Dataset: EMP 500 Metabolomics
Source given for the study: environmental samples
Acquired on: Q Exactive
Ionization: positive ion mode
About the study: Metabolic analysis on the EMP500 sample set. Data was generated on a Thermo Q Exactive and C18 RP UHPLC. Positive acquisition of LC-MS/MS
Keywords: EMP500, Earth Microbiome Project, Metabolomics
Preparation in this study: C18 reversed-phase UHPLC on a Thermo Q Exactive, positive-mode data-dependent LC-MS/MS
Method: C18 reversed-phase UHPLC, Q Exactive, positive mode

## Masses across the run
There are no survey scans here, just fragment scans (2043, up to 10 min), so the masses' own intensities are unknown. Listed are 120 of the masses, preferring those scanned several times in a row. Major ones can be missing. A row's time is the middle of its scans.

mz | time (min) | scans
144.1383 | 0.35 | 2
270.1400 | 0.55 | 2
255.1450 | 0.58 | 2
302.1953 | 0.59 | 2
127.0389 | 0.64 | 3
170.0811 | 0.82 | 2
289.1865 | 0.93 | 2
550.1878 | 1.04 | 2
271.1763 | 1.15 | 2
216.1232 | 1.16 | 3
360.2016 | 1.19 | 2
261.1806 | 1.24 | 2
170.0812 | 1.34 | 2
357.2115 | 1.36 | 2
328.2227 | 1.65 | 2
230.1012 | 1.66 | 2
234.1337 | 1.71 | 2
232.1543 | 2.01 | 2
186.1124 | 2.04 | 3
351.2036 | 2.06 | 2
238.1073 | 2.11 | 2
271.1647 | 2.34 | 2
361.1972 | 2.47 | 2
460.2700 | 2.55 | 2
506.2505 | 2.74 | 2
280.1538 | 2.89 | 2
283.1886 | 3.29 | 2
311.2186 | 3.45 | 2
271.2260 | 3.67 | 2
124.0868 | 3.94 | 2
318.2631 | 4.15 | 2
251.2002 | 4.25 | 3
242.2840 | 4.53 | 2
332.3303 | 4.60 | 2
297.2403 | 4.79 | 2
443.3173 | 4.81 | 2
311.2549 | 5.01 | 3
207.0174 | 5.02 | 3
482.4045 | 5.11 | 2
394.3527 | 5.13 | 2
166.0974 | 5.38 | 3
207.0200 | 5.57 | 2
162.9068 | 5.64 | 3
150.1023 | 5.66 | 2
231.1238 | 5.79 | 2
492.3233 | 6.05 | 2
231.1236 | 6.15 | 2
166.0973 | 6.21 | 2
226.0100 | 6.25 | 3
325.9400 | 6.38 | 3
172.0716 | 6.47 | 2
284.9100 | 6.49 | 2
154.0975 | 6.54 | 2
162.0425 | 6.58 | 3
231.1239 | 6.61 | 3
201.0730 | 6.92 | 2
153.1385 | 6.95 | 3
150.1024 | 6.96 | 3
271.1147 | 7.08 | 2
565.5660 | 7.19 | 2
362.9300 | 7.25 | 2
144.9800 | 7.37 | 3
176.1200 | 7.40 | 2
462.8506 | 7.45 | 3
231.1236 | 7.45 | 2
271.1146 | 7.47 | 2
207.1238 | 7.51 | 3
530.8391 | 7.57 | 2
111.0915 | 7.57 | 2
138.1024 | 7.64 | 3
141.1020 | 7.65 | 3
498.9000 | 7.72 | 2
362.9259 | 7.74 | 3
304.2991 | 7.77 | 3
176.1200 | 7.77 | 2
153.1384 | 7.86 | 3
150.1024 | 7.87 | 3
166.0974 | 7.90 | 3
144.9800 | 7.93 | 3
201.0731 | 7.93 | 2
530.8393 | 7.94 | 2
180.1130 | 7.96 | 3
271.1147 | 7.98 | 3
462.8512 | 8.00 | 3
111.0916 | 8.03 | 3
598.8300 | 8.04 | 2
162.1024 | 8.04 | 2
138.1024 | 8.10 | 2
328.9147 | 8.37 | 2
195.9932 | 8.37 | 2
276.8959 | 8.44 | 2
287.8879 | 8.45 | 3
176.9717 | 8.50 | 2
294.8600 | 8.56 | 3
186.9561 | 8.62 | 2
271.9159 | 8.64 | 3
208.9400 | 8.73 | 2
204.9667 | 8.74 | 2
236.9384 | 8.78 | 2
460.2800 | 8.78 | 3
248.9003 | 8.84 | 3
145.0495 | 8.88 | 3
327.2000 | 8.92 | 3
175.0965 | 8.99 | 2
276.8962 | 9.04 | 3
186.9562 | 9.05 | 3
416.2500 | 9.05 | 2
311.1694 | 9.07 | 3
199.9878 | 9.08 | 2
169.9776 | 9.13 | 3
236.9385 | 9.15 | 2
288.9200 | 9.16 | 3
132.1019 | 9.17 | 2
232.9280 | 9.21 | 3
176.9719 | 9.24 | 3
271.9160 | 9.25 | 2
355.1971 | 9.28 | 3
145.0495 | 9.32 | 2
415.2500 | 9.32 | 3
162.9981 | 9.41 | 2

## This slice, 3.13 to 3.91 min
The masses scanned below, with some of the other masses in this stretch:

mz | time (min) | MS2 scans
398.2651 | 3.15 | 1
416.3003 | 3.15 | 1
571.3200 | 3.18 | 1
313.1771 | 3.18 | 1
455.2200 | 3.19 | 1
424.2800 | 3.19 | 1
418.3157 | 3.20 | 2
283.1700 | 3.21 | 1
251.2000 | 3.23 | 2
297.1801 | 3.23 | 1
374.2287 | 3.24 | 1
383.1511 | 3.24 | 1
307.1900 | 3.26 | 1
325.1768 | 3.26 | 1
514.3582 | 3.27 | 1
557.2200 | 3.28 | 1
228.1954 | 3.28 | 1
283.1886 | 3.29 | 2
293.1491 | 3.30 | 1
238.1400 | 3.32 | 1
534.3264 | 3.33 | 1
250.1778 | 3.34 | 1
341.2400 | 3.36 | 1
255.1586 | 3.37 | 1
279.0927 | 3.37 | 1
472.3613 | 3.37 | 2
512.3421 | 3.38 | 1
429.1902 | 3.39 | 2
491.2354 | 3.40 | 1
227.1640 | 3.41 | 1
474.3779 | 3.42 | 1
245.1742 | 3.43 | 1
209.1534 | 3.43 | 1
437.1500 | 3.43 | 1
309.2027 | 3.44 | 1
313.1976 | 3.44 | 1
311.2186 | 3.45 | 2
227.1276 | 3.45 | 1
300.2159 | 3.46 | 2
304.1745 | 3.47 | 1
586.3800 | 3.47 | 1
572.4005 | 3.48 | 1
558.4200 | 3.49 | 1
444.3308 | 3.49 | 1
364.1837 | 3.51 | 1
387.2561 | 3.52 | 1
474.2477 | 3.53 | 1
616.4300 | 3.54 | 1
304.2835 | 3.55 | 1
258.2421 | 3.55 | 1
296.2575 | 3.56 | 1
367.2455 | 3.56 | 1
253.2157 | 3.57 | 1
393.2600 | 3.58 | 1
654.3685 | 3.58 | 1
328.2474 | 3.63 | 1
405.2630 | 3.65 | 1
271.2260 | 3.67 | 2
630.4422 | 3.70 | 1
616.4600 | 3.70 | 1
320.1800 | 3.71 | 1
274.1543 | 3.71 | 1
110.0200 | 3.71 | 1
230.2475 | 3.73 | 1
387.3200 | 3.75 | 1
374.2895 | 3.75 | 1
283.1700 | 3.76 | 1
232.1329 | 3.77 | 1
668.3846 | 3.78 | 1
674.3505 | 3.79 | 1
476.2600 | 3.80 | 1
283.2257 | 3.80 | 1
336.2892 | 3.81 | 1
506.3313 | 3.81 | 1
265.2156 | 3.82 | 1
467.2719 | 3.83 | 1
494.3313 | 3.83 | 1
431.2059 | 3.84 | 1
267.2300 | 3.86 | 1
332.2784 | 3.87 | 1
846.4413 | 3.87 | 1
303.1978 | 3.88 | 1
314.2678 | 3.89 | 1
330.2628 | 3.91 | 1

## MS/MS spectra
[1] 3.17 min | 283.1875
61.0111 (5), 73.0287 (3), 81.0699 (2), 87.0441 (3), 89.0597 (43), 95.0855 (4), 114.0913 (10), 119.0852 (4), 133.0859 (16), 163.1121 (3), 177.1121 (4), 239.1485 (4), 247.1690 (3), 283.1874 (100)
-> Tentative composition C14H28NaO4+. A better scan would help confirm this.
Peaks: 73.0287: C3H5O2+; 81.0699: C6H9+; 87.0441: C4H7O2+ (loss of C10H21NaO2); 95.0855: C7H11+; 119.0852: C9H11+; 163.1121: C11H15O+; 283.1874: C14H28NaO4+ (precursor)

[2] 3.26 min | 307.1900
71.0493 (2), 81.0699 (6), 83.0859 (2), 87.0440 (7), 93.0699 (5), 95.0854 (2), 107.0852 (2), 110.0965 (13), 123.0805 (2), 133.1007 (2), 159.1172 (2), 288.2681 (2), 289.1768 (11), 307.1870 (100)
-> Low-mass fragments fit 159.1172 C12H15+, 133.1007 C10H13+, 123.0805 C8H11O+, 110.0965 C7H12N+, 107.0852 C8H11+, 95.0854 C7H11+, 93.0699 C7H9+, 87.0440 C4H7O2+, 83.0859 C6H11+, 81.0699 C6H9+, 71.0493 C4H7O+. No confident formula. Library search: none.

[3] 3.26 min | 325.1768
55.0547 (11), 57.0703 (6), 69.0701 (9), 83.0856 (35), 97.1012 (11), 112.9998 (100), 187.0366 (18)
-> Tentative composition C19H26NaO3+. Another ion of the same compound would help confirm this.
Peaks: 55.0547: C4H7+; 57.0703: C4H9+; 69.0701: C5H9+; 83.0856: C6H11+; 97.1012: C7H13+; 187.0366: C9H8NaO3+ (loss of C10H18)

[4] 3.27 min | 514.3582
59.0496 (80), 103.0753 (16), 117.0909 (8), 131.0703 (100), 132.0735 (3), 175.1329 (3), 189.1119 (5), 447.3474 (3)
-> Likely formula C24H48O10 ([M+NH4]+, ion C24H52NO10+).
Peaks: 59.0496: C3H7O+; 103.0753: C5H11O2+; 117.0909: C6H13O2+; 131.0703: C6H11O3+; 189.1119: C9H17O4+
Candidates for C24H48O10 [M+NH4]+, with the chance of each: 0.16 CC(O)COC(C)COC(C)COC(C)COC(C)COC(C)COC(C)COC(C)C(=O)O (in silico); 0.08 CC(O)COC(C)COC(C)COC(C)C(=O)OC(C)COC(C)COC(C)COC(C)CO; 0.04 CC(O)COC(C)COC(C)COC(C)COC(C)COC(C)COC(C)COCCC(=O)O; 0.72 other

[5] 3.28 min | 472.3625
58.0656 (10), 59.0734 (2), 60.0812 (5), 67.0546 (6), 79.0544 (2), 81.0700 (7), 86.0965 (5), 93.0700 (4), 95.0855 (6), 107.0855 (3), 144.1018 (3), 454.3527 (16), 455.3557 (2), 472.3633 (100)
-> Tentative composition C26H50NO6+. Another ion of the same compound would help confirm this.
Peaks: 58.0656: C3H8N+; 60.0812: C3H10N+; 67.0546: C5H7+; 79.0544: C6H7+; 81.0700: C6H9+; 86.0965: C5H12N+; 93.0700: C7H9+; 95.0855: C7H11+; 107.0855: C8H11+; 144.1018: C7H14NO2+; 454.3527: C26H48NO5+ (loss of H2O); 472.3633: C26H50NO6+ (precursor)

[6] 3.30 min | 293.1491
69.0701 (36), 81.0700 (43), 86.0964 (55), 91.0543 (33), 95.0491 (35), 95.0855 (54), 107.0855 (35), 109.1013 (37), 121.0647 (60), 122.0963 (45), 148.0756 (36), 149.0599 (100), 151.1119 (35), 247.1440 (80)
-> Tentative composition C15H21N2O4+.
Peaks: 69.0701: C5H9+; 81.0700: C6H9+; 86.0964: C5H12N+; 91.0543: C7H7+; 95.0491: C6H7O+ (loss of C9H14N2O3); 95.0855: C7H11+ (loss of C8H10N2O4); 107.0855: C8H11+ (loss of C7H10N2O4); 109.1013: C8H13+ (loss of C7H8N2O4); 121.0647: C8H9O+ (loss of C7H12N2O3); 122.0963: C8H12N+ (loss of C7H9NO4); 148.0756: C9H10NO+ (loss of C6H11NO3); 149.0599: C9H9O2+ (loss of C6H12N2O2); 151.1119: C10H15O+ (loss of C5H6N2O3); 247.1440: C14H19N2O2+ (loss of CH2O2)

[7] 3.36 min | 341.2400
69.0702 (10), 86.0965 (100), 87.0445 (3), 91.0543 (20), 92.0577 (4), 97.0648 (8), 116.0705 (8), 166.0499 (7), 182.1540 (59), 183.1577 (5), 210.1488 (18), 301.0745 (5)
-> Low-mass fragments fit 116.0705 C5H10NO2+, 97.0648 C6H9O+, 91.0543 C7H7+, 86.0965 C5H12N+, 69.0702 C5H9+. Commonly read as 91.0543 (benzyl or tropylium), 86.0965 (leucine or isoleucine immonium), though other structures fit. No confident formula. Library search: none.

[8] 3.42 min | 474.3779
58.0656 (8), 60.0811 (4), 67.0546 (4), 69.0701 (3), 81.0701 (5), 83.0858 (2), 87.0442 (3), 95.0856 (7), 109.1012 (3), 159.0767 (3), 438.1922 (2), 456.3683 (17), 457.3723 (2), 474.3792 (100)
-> Tentative composition C26H52NO6+.
Peaks: 58.0656: C3H8N+; 60.0811: C3H10N+; 67.0546: C5H7+; 69.0701: C5H9+; 81.0701: C6H9+; 83.0858: C6H11+; 87.0442: C4H7O2+; 95.0856: C7H11+; 109.1012: C8H13+; 456.3683: C26H50NO5+ (loss of H2O); 474.3792: C26H52NO6+ (precursor)

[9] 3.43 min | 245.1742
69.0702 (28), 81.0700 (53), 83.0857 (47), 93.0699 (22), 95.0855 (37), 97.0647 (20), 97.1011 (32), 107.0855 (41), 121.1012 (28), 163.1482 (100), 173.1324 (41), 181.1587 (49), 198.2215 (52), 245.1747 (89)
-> Neutral formula C13H24O4 ([M+H]+); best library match Brassylic acid, SMILES O=C(O)CCCCCCCCCCCC(=O)O. Shorthand FA 13:1;O2. Branching and double-bond position are not determined by this spectrum. (Lipids and lipid-like molecules / Fatty Acyls).
Peaks: 69.0702: C5H9+ (loss of C8H16O4); 81.0700: C6H9+ (loss of C7H16O4); 83.0857: C6H11+ (loss of C7H14O4); 93.0699: C7H9+; 95.0855: C7H11+ (loss of C6H14O4); 97.0647: C6H9O+ (loss of C7H16O3); 97.1011: C7H13+ (loss of C6H12O4); 107.0855: C8H11+; 121.1012: C9H13+; 163.1482: C12H19+; 173.1324: C13H17+; 181.1587: C12H21O+ (loss of CH2O2 + H2O); 245.1747: C13H25O4+ (precursor)

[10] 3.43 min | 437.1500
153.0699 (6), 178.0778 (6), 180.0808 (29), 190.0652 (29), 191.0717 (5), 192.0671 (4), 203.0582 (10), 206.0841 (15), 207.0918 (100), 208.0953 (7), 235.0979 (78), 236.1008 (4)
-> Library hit: Losartan carboxylic acid; C22H21ClN6O2; [M+H]+; CCCCc1nc(Cl)c(C(=O)O)n1Cc1ccc(-c2ccccc2-c2nn[nH]n2)cc1.
Peaks: 153.0699: C12H9+; 180.0808: C13H10N+; 190.0652: C14H8N+; 203.0582: C8H12ClN2O2+; 206.0841: C14H10N2+•; 207.0918: C14H11N2+; 235.0979: C14H11N4+

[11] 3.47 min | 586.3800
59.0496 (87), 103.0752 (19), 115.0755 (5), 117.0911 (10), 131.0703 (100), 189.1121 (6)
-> Likely formula C27H52O12 ([M+NH4]+, ion C27H56NO12+).
Peaks: 59.0496: C3H7O+; 103.0752: C5H11O2+; 115.0755: C6H11O2+; 117.0911: C6H13O2+; 131.0703: C6H11O3+; 189.1121: C9H17O4+

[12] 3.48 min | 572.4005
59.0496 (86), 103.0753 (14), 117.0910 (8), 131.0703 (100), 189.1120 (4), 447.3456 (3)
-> Likely formula C27H54O11 ([M+NH4]+, ion C27H58NO11+).
Peaks: 59.0496: C3H7O+; 103.0753: C5H11O2+; 117.0910: C6H13O2+; 131.0703: C6H11O3+; 189.1120: C9H17O4+
Candidates for C27H54O11 [M+NH4]+, with the chance of each: 0.10 CC(O)COC(C)COC(C)COC(C)COC(C)COC(C)COC(C)COC(C)COC(C)C(=O)O (in silico); 0.08 CC(O)COC(C)COC(C)COC(C)C(=O)OC(C)COC(C)COC(C)COC(C)COC(C)CO; 0.07 CC(O)COC(C)COC(C)COC(C)COC(C)COC(C)COC(C)COC(C)COCCC(=O)O; 0.75 other

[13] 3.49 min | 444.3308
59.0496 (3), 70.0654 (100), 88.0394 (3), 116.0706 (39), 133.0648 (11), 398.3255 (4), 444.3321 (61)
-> Tentative composition C24H46NO6+. Another ion of the same compound would help confirm this.
Peaks: 70.0654: C4H8N+; 116.0706: C5H10NO2+; 133.0648: C9H9O+; 444.3321: C24H46NO6+ (precursor)

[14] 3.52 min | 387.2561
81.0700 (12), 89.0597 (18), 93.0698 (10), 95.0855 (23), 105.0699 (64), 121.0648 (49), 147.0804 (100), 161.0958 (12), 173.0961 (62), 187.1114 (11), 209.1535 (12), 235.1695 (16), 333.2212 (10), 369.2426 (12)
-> Formula C22H31FN4O ([M+H]+), rings plus double bonds: 9. No structure assigned.
Peaks: 81.0700: C6H9+; 93.0698: C7H9+; 95.0855: C7H11+; 105.0699: C8H9+; 121.0648: C8H9O+; 147.0804: C10H11O+; 161.0958: C11H13O+; 173.0961: C12H13O+; 187.1114: C13H15O+

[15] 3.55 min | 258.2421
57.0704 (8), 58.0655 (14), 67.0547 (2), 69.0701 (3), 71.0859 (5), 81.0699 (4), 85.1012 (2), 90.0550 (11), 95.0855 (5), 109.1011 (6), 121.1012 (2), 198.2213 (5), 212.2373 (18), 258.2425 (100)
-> Likely formula C15H31NO2 ([M+H]+, ion C15H32NO2+).
Peaks: 57.0704: C4H9+; 58.0655: C3H8N+; 67.0547: C5H7+; 69.0701: C5H9+ (loss of C10H23NO2); 71.0859: C5H11+ (loss of C10H21NO2); 81.0699: C6H9+; 85.1012: C6H13+ (loss of C9H19NO2); 90.0550: C3H8NO2+ (loss of C12H24); 95.0855: C7H11+; 109.1011: C8H13+; 121.1012: C9H13+; 198.2213: C13H28N+ (loss of C2H4O2); 212.2373: C14H30N+ (loss of CH2O2); 258.2425: C15H32NO2+ (precursor)
Candidates for C15H31NO2 [M+H]+, with the chance of each: 0.32 N-Dodecylsarcosinate, CCCCCCCCCCCCN(C)CC(=O)O; 0.68 other

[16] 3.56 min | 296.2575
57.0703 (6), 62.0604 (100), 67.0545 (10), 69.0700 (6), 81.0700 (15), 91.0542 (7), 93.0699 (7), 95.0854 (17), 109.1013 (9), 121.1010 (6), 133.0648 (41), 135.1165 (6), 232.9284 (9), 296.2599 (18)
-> N-acylethanolamine; NAE 16:2; C18H33NO2; [M+H]+. The chain is known only by its carbons and double bonds.
Peaks: 57.0703: C4H9+; 62.0604: C2H8NO+; 67.0545: C5H7+; 69.0700: C5H9+; 81.0700: C6H9+; 91.0542: C7H7+; 93.0699: C7H9+; 95.0854: C7H11+; 109.1013: C8H13+ (loss of C10H21NO2); 121.1010: C9H13+ (loss of C9H21NO2); 133.0648: C9H9O+; 135.1165: C10H15+ (loss of C8H19NO2); 296.2599: C18H34NO2+ (precursor)

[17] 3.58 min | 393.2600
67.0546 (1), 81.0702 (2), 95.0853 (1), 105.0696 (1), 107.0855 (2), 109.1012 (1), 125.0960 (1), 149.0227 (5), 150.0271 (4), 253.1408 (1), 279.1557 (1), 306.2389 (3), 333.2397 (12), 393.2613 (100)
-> Likely formula C21H38O5 ([M+Na]+, ion C21H38NaO5+).
Peaks: 67.0546: C5H7+; 81.0702: C6H9+; 95.0853: C7H11+; 105.0696: C8H9+; 107.0855: C8H11+; 109.1012: C8H13+; 125.0960: C8H13O+; 253.1408: C12H22NaO4+ (loss of C9H16O); 279.1557: C14H24NaO4+ (loss of C7H14O); 333.2397: C19H34NaO3+ (loss of C2H4O2); 393.2613: C21H38NaO5+ (precursor)
Candidates for C21H38O5 [M+Na]+, with the chance of each: 0.05 1,4r-diacetoxy-2r-hydroxy-n-heptadeca-16-ene, C=CCCCCCCCCCCCC(CC(O)COC(C)=O)OC(C)=O; 0.03 [(2R,4R)-2-acetyloxy-1-hydroxyheptadec-16-en-4-yl] acetate, C=CCCCCCCCCCCCC(CC(CO)OC(C)=O)OC(C)=O; 0.92 other

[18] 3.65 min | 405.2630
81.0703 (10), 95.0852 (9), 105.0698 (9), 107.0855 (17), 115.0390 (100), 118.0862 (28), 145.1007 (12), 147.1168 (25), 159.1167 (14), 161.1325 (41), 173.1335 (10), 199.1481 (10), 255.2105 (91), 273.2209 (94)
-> Likely formula C24H36O5 ([M+H]+, ion C24H37O5+). Class: Steroids and steroid derivatives.
Peaks: 81.0703: C6H9+; 95.0852: C7H11+; 105.0698: C8H9+; 107.0855: C8H11+; 115.0390: C5H7O3+; 145.1007: C11H13+; 147.1168: C11H15+; 159.1167: C12H15+; 161.1325: C12H17+; 173.1335: C13H17+; 199.1481: C15H19+; 255.2105: C19H27+ (loss of C5H10O5); 273.2209: C19H29O+ (loss of C5H8O4)

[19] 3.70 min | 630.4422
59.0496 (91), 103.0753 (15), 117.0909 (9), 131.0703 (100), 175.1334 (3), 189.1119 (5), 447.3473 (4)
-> Likely formula C30H60O12 ([M+NH4]+, ion C30H64NO12+).
Peaks: 59.0496: C3H7O+; 103.0753: C5H11O2+; 117.0909: C6H13O2+; 131.0703: C6H11O3+; 189.1119: C9H17O4+
Candidates for C30H60O12 [M+NH4]+, with the chance of each: 0.11 CC(O)COC(C)COC(C)COC(C)COC(C)COC(C)COC(C)COC(C)COC(C)COC(C)C(=O)O (in silico); 0.04 CC(O)COC(C)COC(C)COC(C)COC(C)COC(C)COC(C)COC(C)COC(C)COCCC(=O)O; 0.85 other

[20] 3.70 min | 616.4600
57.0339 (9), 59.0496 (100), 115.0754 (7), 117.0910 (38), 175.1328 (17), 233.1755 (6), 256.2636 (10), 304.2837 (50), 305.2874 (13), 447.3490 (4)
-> Ion formula C30H66NO11+; adduct and structure open. Class: Organooxygen compounds.
Peaks: 57.0339: C3H5O+; 59.0496: C3H7O+; 115.0754: C6H11O2+; 117.0910: C6H13O2+; 175.1328: C9H19O3+; 233.1755: C12H25O4+; 256.2636: C16H34NO+; 304.2837: C17H38NO3+

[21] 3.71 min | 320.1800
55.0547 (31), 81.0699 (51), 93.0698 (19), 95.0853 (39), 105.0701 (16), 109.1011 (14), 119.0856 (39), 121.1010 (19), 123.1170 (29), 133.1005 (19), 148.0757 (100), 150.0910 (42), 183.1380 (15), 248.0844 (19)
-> Low-mass fragments fit 133.1005 C10H13+, 123.1170 C9H15+, 121.1010 C9H13+, 119.0856 C9H11+, 109.1011 C8H13+, 105.0701 C8H9+, 95.0853 C7H11+, 93.0698 C7H9+, 81.0699 C6H9+, 55.0547 C4H7+. Tentative formulas, best first: C15H31NO2PS+, score 0.08. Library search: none.

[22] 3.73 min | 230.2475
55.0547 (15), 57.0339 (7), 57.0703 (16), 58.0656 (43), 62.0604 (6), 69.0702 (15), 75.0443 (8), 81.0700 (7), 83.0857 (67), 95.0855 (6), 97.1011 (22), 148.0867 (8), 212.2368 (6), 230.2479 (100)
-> Ion formula C14H32NO+; adduct and structure open.
Peaks: 55.0547: C4H7+; 57.0339: C3H5O+; 57.0703: C4H9+ (loss of C10H23NO); 58.0656: C3H8N+ (loss of C11H24O); 62.0604: C2H8NO+ (loss of C12H24); 69.0702: C5H9+; 81.0700: C6H9+; 83.0857: C6H11+; 95.0855: C7H11+; 97.1011: C7H13+; 212.2368: C14H30N+ (loss of H2O); 230.2479: C14H32NO+ (precursor)

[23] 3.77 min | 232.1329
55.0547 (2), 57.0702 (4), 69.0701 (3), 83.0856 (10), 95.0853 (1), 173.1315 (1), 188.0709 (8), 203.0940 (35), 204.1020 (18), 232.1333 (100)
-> [M+H]+ of C14H17NO2, probably 7-Diethylamino-4-methylcoumarin, CCN(CC)c1ccc2c(C)cc(=O)oc2c1. Class: Coumarins and derivatives.
Peaks: 55.0547: C4H7+ (loss of C10H11NO2); 57.0702: C4H9+ (loss of C10H9NO2); 69.0701: C5H9+ (loss of C9H9NO2); 83.0856: C6H11+ (loss of C8H7NO2); 188.0709: C11H10NO2+ (loss of C3H8); 203.0940: C12H13NO2+•; 204.1020: C12H14NO2+ (loss of C2H4); 232.1333: C14H18NO2+ (precursor)
Candidates for C14H17NO2 [M+H]+, with the chance of each: 0.83 7-Diethylamino-4-methylcoumarin, CCN(CC)c1ccc2c(C)cc(=O)oc2c1; 0.17 other

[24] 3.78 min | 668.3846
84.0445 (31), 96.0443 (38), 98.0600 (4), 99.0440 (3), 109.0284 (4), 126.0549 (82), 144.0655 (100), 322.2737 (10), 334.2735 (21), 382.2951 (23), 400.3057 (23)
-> Tentative composition C31H58NO14+.
Peaks: 84.0445: C4H6NO+; 96.0443: C5H6NO+; 126.0549: C6H8NO2+; 144.0655: C6H10NO3+; 322.2737: C20H36NO2+; 334.2735: C21H36NO2+; 382.2951: C22H40NO4+; 400.3057: C22H42NO5+

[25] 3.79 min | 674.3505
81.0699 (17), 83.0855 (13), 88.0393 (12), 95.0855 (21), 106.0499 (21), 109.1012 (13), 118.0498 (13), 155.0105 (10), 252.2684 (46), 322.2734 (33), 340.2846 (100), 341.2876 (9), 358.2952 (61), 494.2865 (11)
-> Precursor loses C6H12O6 to 494.2865. Low-mass fragments fit 118.0498 C4H8NO3+, 109.1012 C8H13+, 106.0499 C3H8NO3+, 95.0855 C7H11+, 88.0393 C3H6NO2+, 83.0855 C6H11+, 81.0699 C6H9+. Tentative formulas, best first: C29H57NO14P+, score 0.24. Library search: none.

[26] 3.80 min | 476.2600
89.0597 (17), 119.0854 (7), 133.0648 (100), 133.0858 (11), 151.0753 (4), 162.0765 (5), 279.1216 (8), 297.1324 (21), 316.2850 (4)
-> Low-mass fragments fit 119.0854 C9H11+, 89.0597 C4H9O2+. Commonly read as 89.0597 (polyethylene glycol unit), though other structures fit. Tentative formulas, best first: C21H38N3O9+, score 0.15. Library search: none.

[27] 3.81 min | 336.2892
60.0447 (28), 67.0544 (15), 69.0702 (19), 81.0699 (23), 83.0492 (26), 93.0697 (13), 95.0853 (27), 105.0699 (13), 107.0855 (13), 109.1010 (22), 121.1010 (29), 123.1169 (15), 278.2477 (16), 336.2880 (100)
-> Ion formula C21H38NO2+; adduct and structure open.
Peaks: 67.0544: C5H7+; 69.0702: C5H9+; 81.0699: C6H9+; 83.0492: C5H7O+; 93.0697: C7H9+; 95.0853: C7H11+; 105.0699: C8H9+; 107.0855: C8H11+; 109.1010: C8H13+; 121.1010: C9H13+; 123.1169: C9H15+; 278.2477: C18H32NO+ (loss of C3H6O); 336.2880: C21H38NO2+ (precursor)

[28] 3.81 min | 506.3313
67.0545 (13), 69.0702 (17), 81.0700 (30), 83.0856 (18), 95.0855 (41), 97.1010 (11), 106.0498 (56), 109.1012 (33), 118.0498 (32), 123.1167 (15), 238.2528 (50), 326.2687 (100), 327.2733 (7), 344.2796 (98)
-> Tentative composition C25H48NO9+.
Peaks: 67.0545: C5H7+; 69.0702: C5H9+; 81.0700: C6H9+; 83.0856: C6H11+; 95.0855: C7H11+; 97.1010: C7H13+; 106.0498: C3H8NO3+; 109.1012: C8H13+; 118.0498: C4H8NO3+; 123.1167: C9H15+; 238.2528: C16H32N+; 326.2687: C19H36NO3+ (loss of C6H12O6); 344.2796: C19H38NO4+ (loss of C6H10O5)

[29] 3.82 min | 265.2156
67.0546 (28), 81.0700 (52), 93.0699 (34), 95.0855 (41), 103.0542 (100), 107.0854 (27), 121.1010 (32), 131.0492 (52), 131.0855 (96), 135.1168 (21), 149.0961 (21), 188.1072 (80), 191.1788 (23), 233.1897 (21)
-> Tentatively the lipid FA 16:3 methyl ester (C17H28O2, [M+H]+).
Peaks: 67.0546: C5H7+ (loss of C12H22O2); 81.0700: C6H9+ (loss of C11H20O2); 93.0699: C7H9+ (loss of C10H20O2); 95.0855: C7H11+ (loss of C10H18O2); 103.0542: C8H7+; 107.0854: C8H11+ (loss of C9H18O2); 121.1010: C9H13+ (loss of C8H16O2); 131.0855: C10H11+; 135.1168: C10H15+ (loss of C7H14O2); 149.0961: C10H13O+ (loss of C7H16O); 191.1788: C14H23+ (loss of C3H6O2); 233.1897: C16H25O+ (loss of CH4O)

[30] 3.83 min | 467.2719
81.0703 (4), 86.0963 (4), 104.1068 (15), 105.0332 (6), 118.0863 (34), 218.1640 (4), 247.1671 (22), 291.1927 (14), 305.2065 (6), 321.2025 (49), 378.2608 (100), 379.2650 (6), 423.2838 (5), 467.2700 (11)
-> Low-mass fragments fit 118.0863 C5H12NO2+, 104.1068 C5H14NO+. Commonly read as 104.1068 (choline), though other structures fit. No confident formula. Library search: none.

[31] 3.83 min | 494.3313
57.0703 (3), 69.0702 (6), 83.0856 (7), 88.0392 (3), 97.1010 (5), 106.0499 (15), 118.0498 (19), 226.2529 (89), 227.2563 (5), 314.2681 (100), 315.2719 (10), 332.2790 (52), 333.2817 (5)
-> Likely formula C24H47NO9 ([M+H]+, ion C24H48NO9+). Class: Fatty Acyls.
Peaks: 69.0702: C5H9+; 83.0856: C6H11+; 97.1010: C7H13+; 106.0499: C3H8NO3+; 118.0498: C4H8NO3+; 226.2529: C15H32N+; 314.2681: C18H36NO3+ (loss of C6H12O6); 332.2790: C18H38NO4+ (loss of C6H10O5)

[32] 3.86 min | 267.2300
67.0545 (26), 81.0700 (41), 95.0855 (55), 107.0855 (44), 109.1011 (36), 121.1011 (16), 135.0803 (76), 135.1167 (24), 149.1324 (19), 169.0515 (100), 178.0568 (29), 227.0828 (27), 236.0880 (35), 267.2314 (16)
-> Ion formula C17H31O2+; adduct and structure open. A better scan would help confirm this.
Peaks: 67.0545: C5H7+; 81.0700: C6H9+ (loss of C11H22O2); 95.0855: C7H11+ (loss of C10H20O2); 107.0855: C8H11+ (loss of C9H20O2); 109.1011: C8H13+ (loss of C9H18O2); 121.1011: C9H13+ (loss of C8H18O2); 135.0803: C9H11O+; 135.1167: C10H15+ (loss of C7H16O2); 149.1324: C11H17+ (loss of C6H14O2); 267.2314: C17H31O2+ (precursor)

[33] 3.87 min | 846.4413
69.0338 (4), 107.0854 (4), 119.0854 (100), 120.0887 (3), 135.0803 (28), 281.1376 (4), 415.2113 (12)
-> Tentative composition C48H64NO12+. Another ion of the same compound would help confirm this.
Peaks: 107.0854: C8H11+; 119.0854: C9H11+; 135.0803: C9H11O+; 281.1376: C15H21O5+; 415.2113: C24H31O6+

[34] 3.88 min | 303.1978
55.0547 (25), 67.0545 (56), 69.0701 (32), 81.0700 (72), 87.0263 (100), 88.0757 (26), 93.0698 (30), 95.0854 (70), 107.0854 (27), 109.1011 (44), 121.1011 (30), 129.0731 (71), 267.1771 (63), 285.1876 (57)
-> Precursor loses H2O to 285.1876, 2 H2O to 267.1771. Low-mass fragments fit 109.1011 C8H13+, 95.0854 C7H11+, 93.0698 C7H9+, 88.0757 C4H10NO+, 81.0700 C6H9+, 69.0701 C5H9+, 67.0545 C5H7+, 55.0547 C4H7+. No confident formula. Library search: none.

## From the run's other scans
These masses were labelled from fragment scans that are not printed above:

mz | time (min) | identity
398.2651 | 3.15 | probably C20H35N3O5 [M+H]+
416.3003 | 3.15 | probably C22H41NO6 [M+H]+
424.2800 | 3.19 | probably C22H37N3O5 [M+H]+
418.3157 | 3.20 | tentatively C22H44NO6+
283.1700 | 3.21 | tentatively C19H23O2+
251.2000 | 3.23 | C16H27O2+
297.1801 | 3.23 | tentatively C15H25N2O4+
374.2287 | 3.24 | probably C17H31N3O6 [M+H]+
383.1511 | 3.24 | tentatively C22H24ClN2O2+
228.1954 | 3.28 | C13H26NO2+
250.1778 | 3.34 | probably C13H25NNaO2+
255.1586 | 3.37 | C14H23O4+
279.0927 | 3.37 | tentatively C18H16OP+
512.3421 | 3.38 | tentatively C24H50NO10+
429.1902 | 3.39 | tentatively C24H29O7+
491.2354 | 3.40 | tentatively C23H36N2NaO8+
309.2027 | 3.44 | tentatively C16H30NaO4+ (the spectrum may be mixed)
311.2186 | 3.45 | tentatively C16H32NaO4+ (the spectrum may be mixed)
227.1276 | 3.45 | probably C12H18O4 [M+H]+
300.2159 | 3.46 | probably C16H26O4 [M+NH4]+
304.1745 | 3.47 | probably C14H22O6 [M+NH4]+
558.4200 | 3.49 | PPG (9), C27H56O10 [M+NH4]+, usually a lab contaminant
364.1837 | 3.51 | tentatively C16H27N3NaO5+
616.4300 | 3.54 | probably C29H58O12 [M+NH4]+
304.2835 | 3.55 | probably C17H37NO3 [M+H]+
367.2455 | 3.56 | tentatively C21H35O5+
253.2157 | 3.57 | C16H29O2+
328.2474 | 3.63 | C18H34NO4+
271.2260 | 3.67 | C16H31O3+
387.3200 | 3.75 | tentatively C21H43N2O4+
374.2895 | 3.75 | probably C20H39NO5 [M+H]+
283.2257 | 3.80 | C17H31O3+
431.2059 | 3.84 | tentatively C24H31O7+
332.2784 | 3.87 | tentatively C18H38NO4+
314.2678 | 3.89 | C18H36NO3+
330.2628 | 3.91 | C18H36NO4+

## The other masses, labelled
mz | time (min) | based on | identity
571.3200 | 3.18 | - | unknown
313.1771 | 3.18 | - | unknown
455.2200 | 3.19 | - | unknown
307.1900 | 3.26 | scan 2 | unknown
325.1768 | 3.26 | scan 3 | tentatively C19H26NaO3+
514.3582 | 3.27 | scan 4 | probably C24H48O10 [M+NH4]+
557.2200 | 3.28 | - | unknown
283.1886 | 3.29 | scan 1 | tentatively C14H28NaO4+
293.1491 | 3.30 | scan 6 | tentatively C15H21N2O4+
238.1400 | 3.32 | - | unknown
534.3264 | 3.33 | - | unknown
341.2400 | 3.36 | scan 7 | unknown
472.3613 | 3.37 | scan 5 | tentatively C26H50NO6+
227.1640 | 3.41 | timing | probably [M+H-H2O]+ of the molecule that gives 245.1742 (putatively Brassylic acid or an isomer), usually a lab contaminant
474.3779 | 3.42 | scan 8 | tentatively C26H52NO6+
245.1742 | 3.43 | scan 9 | putatively Brassylic acid or an isomer, C13H24O4 [M+H]+, usually a lab contaminant
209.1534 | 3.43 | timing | probably [M+H-2H2O]+ of the molecule that gives 245.1742 (putatively Brassylic acid or an isomer), usually a lab contaminant
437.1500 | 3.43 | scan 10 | putatively Losartan carboxylic acid, C22H21ClN6O2 [M+H]+
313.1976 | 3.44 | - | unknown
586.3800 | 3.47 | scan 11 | probably C27H52O12 [M+NH4]+
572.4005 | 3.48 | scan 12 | probably C27H54O11 [M+NH4]+
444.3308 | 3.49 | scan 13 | tentatively C24H46NO6+
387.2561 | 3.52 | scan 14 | probably C22H31FN4O [M+H]+
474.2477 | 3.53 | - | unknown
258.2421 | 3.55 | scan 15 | probably C15H31NO2 [M+H]+
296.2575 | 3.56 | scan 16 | NAE 16:2, C18H33NO2 [M+H]+
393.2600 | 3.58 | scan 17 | probably C21H38O5 [M+Na]+
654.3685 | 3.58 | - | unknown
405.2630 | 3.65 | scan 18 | probably C24H36O5 [M+H]+
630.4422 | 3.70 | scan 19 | probably C30H60O12 [M+NH4]+
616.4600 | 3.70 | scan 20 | C30H66NO11+
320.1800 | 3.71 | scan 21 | unknown
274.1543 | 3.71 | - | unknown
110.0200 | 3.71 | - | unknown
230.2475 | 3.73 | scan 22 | C14H32NO+
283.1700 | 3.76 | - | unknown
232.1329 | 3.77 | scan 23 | likely 7-Diethylamino-4-methylcoumarin, C14H17NO2 [M+H]+, usually a lab contaminant
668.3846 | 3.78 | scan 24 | tentatively C31H58NO14+
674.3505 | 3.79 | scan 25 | unknown
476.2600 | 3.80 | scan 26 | unknown
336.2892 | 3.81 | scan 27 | C21H38NO2+
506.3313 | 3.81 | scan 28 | tentatively C25H48NO9+
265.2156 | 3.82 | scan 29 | tentatively FA 16:3 methyl ester, C17H28O2 [M+H]+
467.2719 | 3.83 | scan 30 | unknown
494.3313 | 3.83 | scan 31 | probably C24H47NO9 [M+H]+
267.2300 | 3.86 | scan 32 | probably C17H31O2+
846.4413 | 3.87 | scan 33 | tentatively C48H64NO12+
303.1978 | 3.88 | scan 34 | unknown

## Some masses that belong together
- At 3.43 min, 3 masses probably come from one molecule, putatively Brassylic acid or an isomer (C13H24O4), usually a lab contaminant: 245.1742 [M+H]+, 227.1640 [M+H-H2O]+ and 209.1534 [M+H-2H2O]+.